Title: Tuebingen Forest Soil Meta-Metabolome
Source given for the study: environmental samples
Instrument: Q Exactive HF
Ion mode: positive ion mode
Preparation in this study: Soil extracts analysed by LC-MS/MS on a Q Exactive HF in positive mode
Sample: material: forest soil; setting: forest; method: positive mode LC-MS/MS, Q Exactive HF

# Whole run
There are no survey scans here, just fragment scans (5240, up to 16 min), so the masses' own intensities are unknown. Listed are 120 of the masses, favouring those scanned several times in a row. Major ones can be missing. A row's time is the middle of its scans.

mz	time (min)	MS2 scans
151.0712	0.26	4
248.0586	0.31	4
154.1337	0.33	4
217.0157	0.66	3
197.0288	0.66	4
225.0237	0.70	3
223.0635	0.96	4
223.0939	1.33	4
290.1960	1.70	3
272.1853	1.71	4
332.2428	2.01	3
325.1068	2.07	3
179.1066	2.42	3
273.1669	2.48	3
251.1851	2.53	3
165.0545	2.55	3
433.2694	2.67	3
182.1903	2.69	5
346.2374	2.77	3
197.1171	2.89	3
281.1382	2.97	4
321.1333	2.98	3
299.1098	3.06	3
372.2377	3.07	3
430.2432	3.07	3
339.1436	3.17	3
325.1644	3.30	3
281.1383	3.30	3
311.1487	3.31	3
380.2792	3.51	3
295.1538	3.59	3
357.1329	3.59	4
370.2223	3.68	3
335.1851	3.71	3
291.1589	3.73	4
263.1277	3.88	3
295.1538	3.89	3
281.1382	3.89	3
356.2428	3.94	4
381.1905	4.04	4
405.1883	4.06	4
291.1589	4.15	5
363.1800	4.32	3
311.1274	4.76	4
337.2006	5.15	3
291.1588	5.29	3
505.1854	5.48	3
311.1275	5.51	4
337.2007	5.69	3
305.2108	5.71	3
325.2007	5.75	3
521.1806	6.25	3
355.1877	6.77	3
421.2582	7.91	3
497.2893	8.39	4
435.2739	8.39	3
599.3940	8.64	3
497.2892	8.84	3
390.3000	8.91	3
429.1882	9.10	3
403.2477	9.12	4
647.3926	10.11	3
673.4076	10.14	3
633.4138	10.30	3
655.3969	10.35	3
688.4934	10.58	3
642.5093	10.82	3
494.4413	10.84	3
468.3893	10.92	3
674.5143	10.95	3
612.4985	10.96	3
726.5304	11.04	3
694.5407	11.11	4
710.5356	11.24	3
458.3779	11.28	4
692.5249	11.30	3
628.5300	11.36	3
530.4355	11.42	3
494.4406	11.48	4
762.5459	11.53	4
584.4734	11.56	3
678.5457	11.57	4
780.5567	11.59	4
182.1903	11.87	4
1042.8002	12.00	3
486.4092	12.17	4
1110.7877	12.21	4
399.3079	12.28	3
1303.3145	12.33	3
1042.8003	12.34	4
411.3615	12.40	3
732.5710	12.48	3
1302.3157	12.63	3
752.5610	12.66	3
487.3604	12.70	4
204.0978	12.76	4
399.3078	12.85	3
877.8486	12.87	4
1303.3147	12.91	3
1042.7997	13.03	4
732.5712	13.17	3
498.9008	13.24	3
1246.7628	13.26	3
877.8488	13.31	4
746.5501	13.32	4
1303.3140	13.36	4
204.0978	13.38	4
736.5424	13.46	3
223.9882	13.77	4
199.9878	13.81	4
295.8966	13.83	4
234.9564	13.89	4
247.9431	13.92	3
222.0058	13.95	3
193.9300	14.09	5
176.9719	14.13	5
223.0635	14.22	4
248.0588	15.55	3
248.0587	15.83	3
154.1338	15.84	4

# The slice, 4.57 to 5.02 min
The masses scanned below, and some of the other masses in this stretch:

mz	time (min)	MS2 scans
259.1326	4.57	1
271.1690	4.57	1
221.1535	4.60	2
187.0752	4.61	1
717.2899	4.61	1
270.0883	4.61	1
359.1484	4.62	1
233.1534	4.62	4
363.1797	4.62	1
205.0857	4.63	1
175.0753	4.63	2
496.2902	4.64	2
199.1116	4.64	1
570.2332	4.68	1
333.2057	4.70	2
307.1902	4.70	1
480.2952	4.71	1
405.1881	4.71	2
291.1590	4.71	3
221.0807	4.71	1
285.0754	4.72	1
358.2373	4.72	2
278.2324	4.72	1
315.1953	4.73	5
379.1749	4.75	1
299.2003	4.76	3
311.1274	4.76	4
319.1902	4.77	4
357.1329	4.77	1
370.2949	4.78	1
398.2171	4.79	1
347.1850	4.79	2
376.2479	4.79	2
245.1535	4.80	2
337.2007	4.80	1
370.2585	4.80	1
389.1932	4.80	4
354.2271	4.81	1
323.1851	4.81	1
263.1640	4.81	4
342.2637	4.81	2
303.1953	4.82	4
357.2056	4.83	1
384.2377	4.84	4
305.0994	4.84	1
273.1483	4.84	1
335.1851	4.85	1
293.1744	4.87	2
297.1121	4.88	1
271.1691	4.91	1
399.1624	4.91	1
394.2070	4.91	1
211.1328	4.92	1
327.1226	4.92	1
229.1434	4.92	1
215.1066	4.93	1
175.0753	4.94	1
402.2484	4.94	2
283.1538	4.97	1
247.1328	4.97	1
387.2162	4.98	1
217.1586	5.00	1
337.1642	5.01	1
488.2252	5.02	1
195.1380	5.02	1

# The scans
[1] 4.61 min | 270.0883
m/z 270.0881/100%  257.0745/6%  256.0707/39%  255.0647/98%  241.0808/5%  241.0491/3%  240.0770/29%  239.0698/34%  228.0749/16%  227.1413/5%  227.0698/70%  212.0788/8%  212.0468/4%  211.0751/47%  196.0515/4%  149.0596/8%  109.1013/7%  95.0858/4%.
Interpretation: C14H12N3O3+; most likely C14H11N3O3 as [M+H]+. No structure assigned.

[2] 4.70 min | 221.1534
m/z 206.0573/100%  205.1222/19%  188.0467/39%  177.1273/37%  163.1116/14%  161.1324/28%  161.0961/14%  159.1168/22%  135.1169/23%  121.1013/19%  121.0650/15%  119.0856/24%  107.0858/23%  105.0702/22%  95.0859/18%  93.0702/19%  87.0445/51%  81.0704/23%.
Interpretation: Ion formula C14H21O2+; adduct and structure open.
Fragment ions:
  81.0704 C6H9+ (loss of C8H12O2)
  87.0445 C4H7O2+ (loss of C10H14)
  93.0702 C7H9+ (loss of C7H12O2)
  95.0859 C7H11+ (loss of C7H10O2)
  105.0702 C8H9+ (loss of C6H12O2)
  107.0858 C8H11+ (loss of C6H10O2)
  119.0856 C9H11+ (loss of C5H10O2)
  121.0650 C8H9O+ (loss of C6H12O)
  161.0961 C11H13O+ (loss of C3H8O)
  161.1324 C12H17+ (loss of C2H4O2)
  163.1116 C11H15O+ (loss of C3H6O)
  177.1273 C12H17O+ (loss of C2H4O)
  205.1222 C13H17O2+ (loss of CH4)

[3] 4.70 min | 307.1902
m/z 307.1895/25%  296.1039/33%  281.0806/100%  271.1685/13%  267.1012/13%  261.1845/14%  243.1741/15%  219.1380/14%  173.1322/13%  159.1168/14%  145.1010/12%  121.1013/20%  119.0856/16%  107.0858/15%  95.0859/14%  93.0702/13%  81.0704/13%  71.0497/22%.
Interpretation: Ion formula C18H27O4+; adduct and structure open.
Fragment ions:
  71.0497 C4H7O+
  81.0704 C6H9+
  93.0702 C7H9+
  95.0859 C7H11+
  107.0858 C8H11+
  119.0856 C9H11+ (loss of C9H16O4)
  219.1380 C14H19O2+ (loss of C4H8O2)
  243.1741 C17H23O+ (loss of CH2O2 + H2O)
  261.1845 C17H25O2+ (loss of CH2O2)
  307.1895 precursor

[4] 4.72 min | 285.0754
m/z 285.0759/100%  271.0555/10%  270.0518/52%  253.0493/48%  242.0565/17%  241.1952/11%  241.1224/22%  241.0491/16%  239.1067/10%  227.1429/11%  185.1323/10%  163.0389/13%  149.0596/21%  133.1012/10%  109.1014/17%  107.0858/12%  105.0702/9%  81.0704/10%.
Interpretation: Ion formula C16H13O5+; adduct and structure open.

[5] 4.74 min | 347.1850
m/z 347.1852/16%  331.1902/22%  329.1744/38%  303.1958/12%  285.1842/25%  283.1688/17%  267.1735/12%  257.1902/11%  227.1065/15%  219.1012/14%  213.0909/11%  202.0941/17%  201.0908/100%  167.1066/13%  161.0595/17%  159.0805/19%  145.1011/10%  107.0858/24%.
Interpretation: Ion formula C20H27O5+; adduct and structure open.
Fragment ions:
  107.0858 C8H11+
  159.0805 C11H11O+ (loss of C9H16O4)
  161.0595 C10H9O2+ (loss of C10H18O3)
  167.1066 C10H15O2+ (loss of C10H12O3)
  201.0908 C13H13O2+ (loss of C7H14O3)
  213.0909 C14H13O2+ (loss of C6H14O3)
  219.1012 C13H15O3+ (loss of C7H12O2)
  227.1065 C15H15O2+ (loss of C5H12O3)
  257.1902 C18H25O+ (loss of C2H2O4)
  283.1688 C19H23O2+ (loss of CH2O2 + H2O)
  303.1958 C19H27O3+ (loss of CO2)
  329.1744 C20H25O4+ (loss of H2O)
  347.1852 precursor

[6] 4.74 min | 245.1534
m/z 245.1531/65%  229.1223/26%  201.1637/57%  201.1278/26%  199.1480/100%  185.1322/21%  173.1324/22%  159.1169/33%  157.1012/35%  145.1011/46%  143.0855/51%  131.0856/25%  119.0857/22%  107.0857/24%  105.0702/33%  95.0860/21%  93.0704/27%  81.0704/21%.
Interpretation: Ion formula C16H21O2+; adduct and structure open.
Fragment ions:
  81.0704 C6H9+ (loss of C10H12O2)
  93.0704 C7H9+ (loss of C9H12O2)
  95.0860 C7H11+ (loss of C9H10O2)
  105.0702 C8H9+ (loss of C8H12O2)
  107.0857 C8H11+ (loss of C8H10O2)
  119.0857 C9H11+ (loss of C7H10O2)
  143.0855 C11H11+ (loss of C5H10O2)
  185.1322 C14H17+ (loss of C2H4O2)
  199.1480 C15H19+ (loss of CH2O2)
  201.1278 C14H17O+ (loss of C2H4O)
  201.1637 C15H21+ (loss of CO2)
  229.1223 C15H17O2+ (loss of CH4)
  245.1531 precursor

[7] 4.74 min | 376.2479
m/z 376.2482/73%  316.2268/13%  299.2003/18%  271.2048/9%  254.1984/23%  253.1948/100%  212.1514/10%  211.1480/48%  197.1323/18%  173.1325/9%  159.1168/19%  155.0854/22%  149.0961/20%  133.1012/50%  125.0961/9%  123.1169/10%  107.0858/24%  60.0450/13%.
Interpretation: Ion formula C22H34NO4+; adduct and structure open.
Fragment ions:
  107.0858 C8H11+
  123.1169 C9H15+
  125.0961 C8H13O+
  155.0854 C12H11+
  197.1323 C15H17+ (loss of C7H17NO4)
  211.1480 C16H19+ (loss of C6H15NO4)
  253.1948 C19H25+ (loss of C3H9NO4)
  299.2003 C20H27O2+ (loss of C2H7NO2)
  316.2268 C20H30NO2+ (loss of C2H4O2)
  376.2482 precursor

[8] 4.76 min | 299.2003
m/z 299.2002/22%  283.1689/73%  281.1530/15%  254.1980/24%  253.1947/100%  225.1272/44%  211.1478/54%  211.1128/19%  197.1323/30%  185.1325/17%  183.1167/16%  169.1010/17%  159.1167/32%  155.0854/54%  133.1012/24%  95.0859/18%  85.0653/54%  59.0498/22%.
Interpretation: Ion formula C20H27O2+; adduct and structure open.
Fragment ions:
  59.0498 C3H7O+
  85.0653 C5H9O+
  95.0859 C7H11+
  155.0854 C12H11+ (loss of C8H16O2)
  169.1010 C13H13+ (loss of C7H14O2)
  183.1167 C14H15+ (loss of C6H12O2)
  185.1325 C14H17+ (loss of C6H10O2)
  197.1323 C15H17+ (loss of C5H10O2)
  211.1128 C15H15O+ (loss of C5H12O)
  211.1478 C16H19+ (loss of C4H8O2)
  225.1272 C16H17O+ (loss of C4H10O)
  253.1947 C19H25+ (loss of CH2O2)
  283.1689 C19H23O2+ (loss of CH4)
  299.2002 precursor

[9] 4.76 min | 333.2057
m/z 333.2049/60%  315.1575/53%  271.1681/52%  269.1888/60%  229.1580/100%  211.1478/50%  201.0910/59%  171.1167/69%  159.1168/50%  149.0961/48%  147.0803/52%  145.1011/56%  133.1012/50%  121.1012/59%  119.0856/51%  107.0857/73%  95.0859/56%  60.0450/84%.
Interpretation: Ion formula C20H29O4+; adduct and structure open.
Fragment ions:
  95.0859 C7H11+
  107.0857 C8H11+
  119.0856 C9H11+
  201.0910 C13H13O2+ (loss of C7H16O2)
  211.1478 C16H19+ (loss of C4H10O4)
  229.1580 C16H21O+ (loss of C4H8O3)
  333.2049 precursor

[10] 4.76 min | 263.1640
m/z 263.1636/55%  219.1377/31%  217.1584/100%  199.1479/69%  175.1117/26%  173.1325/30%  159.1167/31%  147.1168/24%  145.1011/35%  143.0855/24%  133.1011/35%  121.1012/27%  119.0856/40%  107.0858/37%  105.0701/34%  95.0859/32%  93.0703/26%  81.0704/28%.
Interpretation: Level 3: related to the [M+H-H2O]+ ion of Walleminone, C=C1CC(O)C(O)C(C)C(=O)CC2C1CC2(C)C, with +CO (+27.9949 Da). Ion formula C16H23O3+. The formula is firmer than the structure.
Fragment ions:
  81.0704 C6H9+ (loss of C10H14O3)
  93.0703 C7H9+ (loss of C9H14O3)
  95.0859 C7H11+ (loss of C9H12O3)
  105.0701 C8H9+ (loss of C8H14O3)
  107.0858 C8H11+ (loss of C8H12O3)
  119.0856 C9H11+ (loss of C7H12O3)
  143.0855 C11H11+ (loss of C5H12O3)
  175.1117 C12H15O+ (loss of C4H8O2)
  199.1479 C15H19+ (loss of CH2O2 + H2O)
  217.1584 C15H21O+ (loss of CH2O2)
  219.1377 C14H19O2+ (loss of C2H4O)
  263.1636 precursor

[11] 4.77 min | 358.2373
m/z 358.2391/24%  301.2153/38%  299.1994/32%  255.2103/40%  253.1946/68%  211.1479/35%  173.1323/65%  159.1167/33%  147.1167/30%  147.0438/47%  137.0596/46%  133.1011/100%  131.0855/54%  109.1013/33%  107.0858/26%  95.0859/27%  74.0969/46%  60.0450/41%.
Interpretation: Ion formula C22H32NO3+; adduct and structure open. Class: Prenol lipids.
Fragment ions:
  60.0450 C2H6NO+
  74.0969 C4H12N+
  95.0859 C7H11+
  107.0858 C8H11+
  109.1013 C8H13+
  137.0596 C8H9O2+
  147.0438 C9H7O2+
  211.1479 C16H19+ (loss of C6H13NO3)
  253.1946 C19H25+ (loss of C3H7NO3)
  255.2103 C19H27+ (loss of C3H5NO3)
  358.2391 precursor

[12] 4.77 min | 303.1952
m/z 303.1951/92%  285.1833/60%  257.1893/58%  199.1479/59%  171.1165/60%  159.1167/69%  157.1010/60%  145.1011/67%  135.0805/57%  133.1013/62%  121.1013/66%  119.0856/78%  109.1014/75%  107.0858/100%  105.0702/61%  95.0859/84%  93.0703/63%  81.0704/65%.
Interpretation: Ion formula C19H27O3+; adduct and structure open.
Fragment ions:
  81.0704 C6H9+
  93.0703 C7H9+
  95.0859 C7H11+
  105.0702 C8H9+ (loss of C11H18O3)
  107.0858 C8H11+ (loss of C11H16O3)
  109.1014 C8H13+ (loss of C11H14O3)
  119.0856 C9H11+ (loss of C10H16O3)
  135.0805 C9H11O+ (loss of C10H16O2)
  199.1479 C15H19+ (loss of C4H8O3)
  257.1893 C18H25O+ (loss of CH2O2)
  303.1951 precursor

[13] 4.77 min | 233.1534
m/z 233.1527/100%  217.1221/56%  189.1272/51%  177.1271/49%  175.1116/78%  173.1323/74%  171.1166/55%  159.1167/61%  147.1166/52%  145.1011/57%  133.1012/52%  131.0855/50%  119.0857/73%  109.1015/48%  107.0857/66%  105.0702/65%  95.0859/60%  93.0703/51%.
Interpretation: Ion formula C15H21O2+; adduct and structure open.
Fragment ions:
  93.0703 C7H9+ (loss of C8H12O2)
  95.0859 C7H11+ (loss of C8H10O2)
  105.0702 C8H9+ (loss of C7H12O2)
  107.0857 C8H11+ (loss of C7H10O2)
  109.1015 C8H13+ (loss of C7H8O2)
  119.0857 C9H11+ (loss of C6H10O2)
  175.1116 C12H15O+ (loss of C3H6O)
  177.1271 C12H17O+ (loss of C3H4O)
  189.1272 C13H17O+ (loss of C2H4O)
  217.1221 C14H17O2+ (loss of CH4)
  233.1527 precursor

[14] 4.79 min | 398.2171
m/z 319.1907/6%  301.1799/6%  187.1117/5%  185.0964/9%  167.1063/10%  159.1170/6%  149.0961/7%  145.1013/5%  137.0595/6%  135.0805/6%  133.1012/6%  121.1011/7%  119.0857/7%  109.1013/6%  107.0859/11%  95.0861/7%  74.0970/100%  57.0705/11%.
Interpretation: Ion formula C20H32NO7+; adduct and structure open.
Fragment ions:
  57.0705 C4H9+
  95.0861 C7H11+
  107.0859 C8H11+
  109.1013 C8H13+
  119.0857 C9H11+
  135.0805 C9H11O+
  137.0595 C8H9O2+
  167.1063 C10H15O2+
  185.0964 C13H13O+
  187.1117 C13H15O+
  301.1799 C19H25O3+
  319.1907 C19H27O4+ (loss of CH5NO3)

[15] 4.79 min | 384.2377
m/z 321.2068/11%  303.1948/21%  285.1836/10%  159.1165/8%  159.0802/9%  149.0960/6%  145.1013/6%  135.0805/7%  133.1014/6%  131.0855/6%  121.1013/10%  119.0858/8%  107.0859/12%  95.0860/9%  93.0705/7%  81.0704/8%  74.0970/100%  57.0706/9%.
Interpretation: Ion formula C20H34NO6+; adduct and structure open.
Fragment ions:
  57.0706 C4H9+
  81.0704 C6H9+
  93.0705 C7H9+
  95.0860 C7H11+
  107.0859 C8H11+
  119.0858 C9H11+
  135.0805 C9H11O+
  159.0802 C11H11O+
  303.1948 C19H27O3+
  321.2068 C19H29O4+ (loss of CH5NO2)

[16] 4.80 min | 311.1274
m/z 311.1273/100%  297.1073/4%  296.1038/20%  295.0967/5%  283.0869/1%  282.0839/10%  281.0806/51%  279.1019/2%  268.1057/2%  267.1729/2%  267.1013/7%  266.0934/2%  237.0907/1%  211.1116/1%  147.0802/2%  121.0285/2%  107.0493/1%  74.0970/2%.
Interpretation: C19H19O4+; most likely C19H18O4 as [M+H]+. No structure assigned.
Fragment ions:
  267.1013 C17H15O3+ (loss of C2H4O)
  281.0806 C17H13O4+ (loss of C2H6)
  295.0967 C18H15O4+ (loss of CH4)
  296.1038 C18H16O4+•
  311.1273 precursor

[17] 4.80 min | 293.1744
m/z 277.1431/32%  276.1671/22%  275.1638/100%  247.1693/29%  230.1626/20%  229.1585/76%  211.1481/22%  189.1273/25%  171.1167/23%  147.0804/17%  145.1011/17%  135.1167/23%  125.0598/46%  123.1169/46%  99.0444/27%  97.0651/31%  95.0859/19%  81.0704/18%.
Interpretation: C17H25O4+; most likely C17H24O4 as [M+H]+. No structure assigned.
Fragment ions:
  81.0704 C6H9+
  95.0859 C7H11+ (loss of C10H14O4)
  97.0651 C6H9O+ (loss of C11H16O3)
  99.0444 C5H7O2+ (loss of C12H18O2)
  123.1169 C9H15+ (loss of C8H10O4)
  125.0598 C7H9O2+ (loss of C10H16O2)
  189.1273 C13H17O+ (loss of C4H8O3)
  211.1481 C16H19+
  229.1585 C16H21O+ (loss of CH2O2 + H2O)
  247.1693 C16H23O2+ (loss of CH2O2)
  275.1638 C17H23O3+ (loss of H2O)
  277.1431 C16H21O4+ (loss of CH4)

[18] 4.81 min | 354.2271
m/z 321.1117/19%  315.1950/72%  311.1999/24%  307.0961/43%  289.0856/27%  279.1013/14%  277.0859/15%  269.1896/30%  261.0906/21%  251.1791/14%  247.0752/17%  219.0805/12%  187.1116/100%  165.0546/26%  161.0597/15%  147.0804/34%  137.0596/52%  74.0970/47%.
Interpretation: Tentative composition C19H32NO5+.

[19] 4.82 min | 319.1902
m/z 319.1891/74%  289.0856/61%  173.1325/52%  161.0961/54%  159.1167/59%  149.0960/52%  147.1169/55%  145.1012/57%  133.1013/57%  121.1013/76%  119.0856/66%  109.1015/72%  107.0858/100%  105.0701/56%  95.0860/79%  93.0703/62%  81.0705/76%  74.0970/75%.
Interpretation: Ion formula C19H27O4+; adduct and structure open.
Fragment ions:
  81.0705 C6H9+
  93.0703 C7H9+
  95.0860 C7H11+
  105.0701 C8H9+
  107.0858 C8H11+
  109.1015 C8H13+
  119.0856 C9H11+
  161.0961 C11H13O+ (loss of C8H14O3)
  319.1891 precursor

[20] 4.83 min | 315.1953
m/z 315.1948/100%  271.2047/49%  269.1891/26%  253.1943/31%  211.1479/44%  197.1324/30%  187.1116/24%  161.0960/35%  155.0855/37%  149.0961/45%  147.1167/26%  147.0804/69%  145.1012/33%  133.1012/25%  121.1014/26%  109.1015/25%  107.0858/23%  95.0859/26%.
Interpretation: Ion formula C20H27O3+; adduct and structure open. Class: Prenol lipids.
Fragment ions:
  95.0859 C7H11+
  107.0858 C8H11+
  109.1015 C8H13+
  155.0855 C12H11+ (loss of C8H16O3)
  161.0960 C11H13O+ (loss of C9H14O2)
  187.1116 C13H15O+ (loss of C7H12O2)
  197.1324 C15H17+ (loss of C5H10O3)
  211.1479 C16H19+ (loss of C4H8O3)
  315.1948 precursor

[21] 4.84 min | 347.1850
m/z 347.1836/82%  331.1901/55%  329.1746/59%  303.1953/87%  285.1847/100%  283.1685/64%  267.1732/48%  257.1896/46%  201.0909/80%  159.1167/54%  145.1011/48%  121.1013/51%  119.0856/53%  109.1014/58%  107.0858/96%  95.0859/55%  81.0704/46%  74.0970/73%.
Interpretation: Ion formula C20H27O5+; adduct and structure open.
Fragment ions:
  81.0704 C6H9+
  95.0859 C7H11+
  107.0858 C8H11+
  109.1014 C8H13+
  119.0856 C9H11+
  201.0909 C13H13O2+ (loss of C7H14O3)
  257.1896 C18H25O+ (loss of C2H2O4)
  283.1685 C19H23O2+ (loss of CH2O2 + H2O)
  285.1847 C19H25O2+ (loss of CH2O3)
  303.1953 C19H27O3+ (loss of CO2)
  329.1746 C20H25O4+ (loss of H2O)
  347.1836 precursor

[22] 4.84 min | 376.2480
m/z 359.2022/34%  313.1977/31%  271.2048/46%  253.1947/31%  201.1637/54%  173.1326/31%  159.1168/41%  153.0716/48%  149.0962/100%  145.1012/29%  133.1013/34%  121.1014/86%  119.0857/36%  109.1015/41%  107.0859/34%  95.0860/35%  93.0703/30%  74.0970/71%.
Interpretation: Ion formula C22H34NO4+; adduct and structure open.
Fragment ions:
  74.0970 C4H12N+
  93.0703 C7H9+
  95.0860 C7H11+
  107.0859 C8H11+
  109.1015 C8H13+
  119.0857 C9H11+
  201.1637 C15H21+ (loss of C7H13NO4)
  253.1947 C19H25+ (loss of C3H9NO4)

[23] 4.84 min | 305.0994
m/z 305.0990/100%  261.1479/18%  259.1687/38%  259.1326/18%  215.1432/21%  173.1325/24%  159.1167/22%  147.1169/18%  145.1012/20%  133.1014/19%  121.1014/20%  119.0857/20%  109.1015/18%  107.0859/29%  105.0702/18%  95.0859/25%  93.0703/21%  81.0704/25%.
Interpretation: Ion formula C14H18NaO6+; adduct and structure open. Another ion of the same compound would help confirm this.
Fragment ions:
  81.0704 C6H9+
  93.0703 C7H9+
  95.0859 C7H11+
  105.0702 C8H9+
  107.0859 C8H11+ (loss of C6H7NaO6)
  109.1015 C8H13+ (loss of C6H5NaO6)
  119.0857 C9H11+ (loss of C5H7NaO6)
  305.0990 precursor

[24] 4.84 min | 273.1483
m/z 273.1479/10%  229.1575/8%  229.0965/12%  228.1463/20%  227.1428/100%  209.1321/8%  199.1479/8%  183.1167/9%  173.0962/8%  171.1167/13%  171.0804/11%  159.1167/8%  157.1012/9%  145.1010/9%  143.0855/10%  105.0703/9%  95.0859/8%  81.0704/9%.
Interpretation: Ion formula C17H21O3+; adduct and structure open.
Fragment ions:
  81.0704 C6H9+ (loss of C11H12O3)
  95.0859 C7H11+ (loss of C10H10O3)
  105.0703 C8H9+ (loss of C9H12O3)
  143.0855 C11H11+ (loss of C6H10O3)
  171.0804 C12H11O+ (loss of C5H10O2)
  173.0962 C12H13O+ (loss of C5H8O2)
  183.1167 C14H15+ (loss of C3H6O3)
  199.1479 C15H19+ (loss of C2H2O3)
  209.1321 C16H17+ (loss of CH2O2 + H2O)
  227.1428 C16H19O+ (loss of CH2O2)
  273.1479 precursor

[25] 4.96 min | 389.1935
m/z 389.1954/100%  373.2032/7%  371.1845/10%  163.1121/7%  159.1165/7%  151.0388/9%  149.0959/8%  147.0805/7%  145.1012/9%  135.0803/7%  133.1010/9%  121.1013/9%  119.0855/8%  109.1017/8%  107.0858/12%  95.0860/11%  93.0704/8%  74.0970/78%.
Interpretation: C20H30NaO6+; most likely C20H30O6 as [M+Na]+. No structure assigned.

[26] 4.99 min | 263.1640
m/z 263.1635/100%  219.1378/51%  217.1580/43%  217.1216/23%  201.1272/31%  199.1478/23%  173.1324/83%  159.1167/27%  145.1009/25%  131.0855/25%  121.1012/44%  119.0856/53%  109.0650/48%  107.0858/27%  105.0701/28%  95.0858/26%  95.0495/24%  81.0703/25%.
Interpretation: Level 3: related to the [M+H-H2O]+ ion of Walleminone, C=C1CC(O)C(O)C(C)C(=O)CC2C1CC2(C)C, with +CO (+27.9949 Da). That gives C16H23O3+. The link is tentative.
Fragment ions:
  81.0703 C6H9+ (loss of C10H14O3)
  95.0495 C6H7O+ (loss of C10H16O2)
  95.0858 C7H11+ (loss of C9H12O3)
  105.0701 C8H9+ (loss of C8H14O3)
  107.0858 C8H11+ (loss of C8H12O3)
  109.0650 C7H9O+ (loss of C9H14O2)
  119.0856 C9H11+ (loss of C7H12O3)
  199.1478 C15H19+ (loss of CH2O2 + H2O)
  201.1272 C14H17O+ (loss of C2H6O2)
  217.1580 C15H21O+ (loss of CH2O2)
  219.1378 C14H19O2+ (loss of C2H4O)
  263.1635 precursor

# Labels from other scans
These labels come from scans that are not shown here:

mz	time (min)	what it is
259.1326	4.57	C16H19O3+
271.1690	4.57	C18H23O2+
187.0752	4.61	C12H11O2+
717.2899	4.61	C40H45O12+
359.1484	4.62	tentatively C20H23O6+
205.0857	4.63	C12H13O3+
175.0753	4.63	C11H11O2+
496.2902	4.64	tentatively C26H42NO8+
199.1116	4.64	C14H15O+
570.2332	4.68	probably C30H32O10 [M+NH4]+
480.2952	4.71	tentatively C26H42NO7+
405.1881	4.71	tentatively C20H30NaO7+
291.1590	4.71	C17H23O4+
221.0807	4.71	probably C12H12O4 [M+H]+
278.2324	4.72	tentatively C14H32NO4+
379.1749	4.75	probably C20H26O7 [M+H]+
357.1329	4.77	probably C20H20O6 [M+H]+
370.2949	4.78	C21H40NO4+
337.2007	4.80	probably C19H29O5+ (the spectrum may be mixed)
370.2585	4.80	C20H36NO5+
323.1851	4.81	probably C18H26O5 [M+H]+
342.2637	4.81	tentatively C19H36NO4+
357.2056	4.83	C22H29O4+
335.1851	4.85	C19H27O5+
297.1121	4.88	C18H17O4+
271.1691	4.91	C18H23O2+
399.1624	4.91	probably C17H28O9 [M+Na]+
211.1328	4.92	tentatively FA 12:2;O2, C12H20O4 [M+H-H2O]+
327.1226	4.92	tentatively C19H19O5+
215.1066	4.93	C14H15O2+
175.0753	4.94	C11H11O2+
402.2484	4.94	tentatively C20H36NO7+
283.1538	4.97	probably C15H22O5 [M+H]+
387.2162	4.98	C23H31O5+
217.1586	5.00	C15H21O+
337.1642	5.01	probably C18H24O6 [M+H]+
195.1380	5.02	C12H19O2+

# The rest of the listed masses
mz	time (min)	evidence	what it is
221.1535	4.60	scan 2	C14H21O2+
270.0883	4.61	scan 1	probably C14H11N3O3 [M+H]+
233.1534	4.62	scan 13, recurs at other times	C15H21O2+ (perhaps background, or a peak's tail)
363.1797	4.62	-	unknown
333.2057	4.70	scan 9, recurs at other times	C20H29O4+ (perhaps background, or a peak's tail)
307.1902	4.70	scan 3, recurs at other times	C18H27O4+ (perhaps background, or a peak's tail)
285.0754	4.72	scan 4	probably C16H13O5+
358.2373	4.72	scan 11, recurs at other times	C22H32NO3+ (perhaps background, or a peak's tail)
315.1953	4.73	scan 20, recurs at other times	C20H27O3+ (perhaps background, or a peak's tail)
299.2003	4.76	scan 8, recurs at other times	C20H27O2+ (perhaps background, or a peak's tail)
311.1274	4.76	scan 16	probably C19H18O4 [M+H]+
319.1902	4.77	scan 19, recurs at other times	C19H27O4+ (perhaps background, or a peak's tail)
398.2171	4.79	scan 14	C20H32NO7+
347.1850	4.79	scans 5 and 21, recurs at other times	C20H27O5+ (perhaps background, or a peak's tail)
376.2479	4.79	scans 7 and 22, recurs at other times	C22H34NO4+ (perhaps background, or a peak's tail)
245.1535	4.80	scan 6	C16H21O2+
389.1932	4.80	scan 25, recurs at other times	probably C20H30O6 [M+Na]+ (perhaps background, or a peak's tail)
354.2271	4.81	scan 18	tentatively C19H32NO5+
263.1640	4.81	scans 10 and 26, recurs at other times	C16H23O3+ (perhaps background, or a peak's tail)
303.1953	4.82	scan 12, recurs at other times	C19H27O3+ (perhaps background, or a peak's tail)
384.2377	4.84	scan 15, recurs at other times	C20H34NO6+ (perhaps background, or a peak's tail)
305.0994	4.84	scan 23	probably C14H18NaO6+
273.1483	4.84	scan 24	C17H21O3+
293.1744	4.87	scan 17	probably C17H24O4 [M+H]+
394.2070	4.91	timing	probably [M+NH4]+ of the molecule that gives 399.1624 (C17H28O9)
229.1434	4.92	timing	probably [M+H]+ of the molecule that gives 211.1328 (tentatively FA 12:2;O2)
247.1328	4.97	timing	probably [M+H-2H2O]+ of the molecule that gives 283.1538 (C15H22O5)
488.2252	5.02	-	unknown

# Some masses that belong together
- At 4.91 min, 2 masses probably come from one molecule, C17H28O9: 399.1624 [M+Na]+ and 394.2070 [M+NH4]+.
- At 4.92 min, 2 masses probably come from one molecule, tentatively FA 12:2;O2 (C12H20O4): 211.1328 [M+H-H2O]+ and 229.1434 [M+H]+.
- At 4.97 min, 2 masses probably come from one molecule, C15H22O5: 283.1538 [M+H]+ and 247.1328 [M+H-2H2O]+.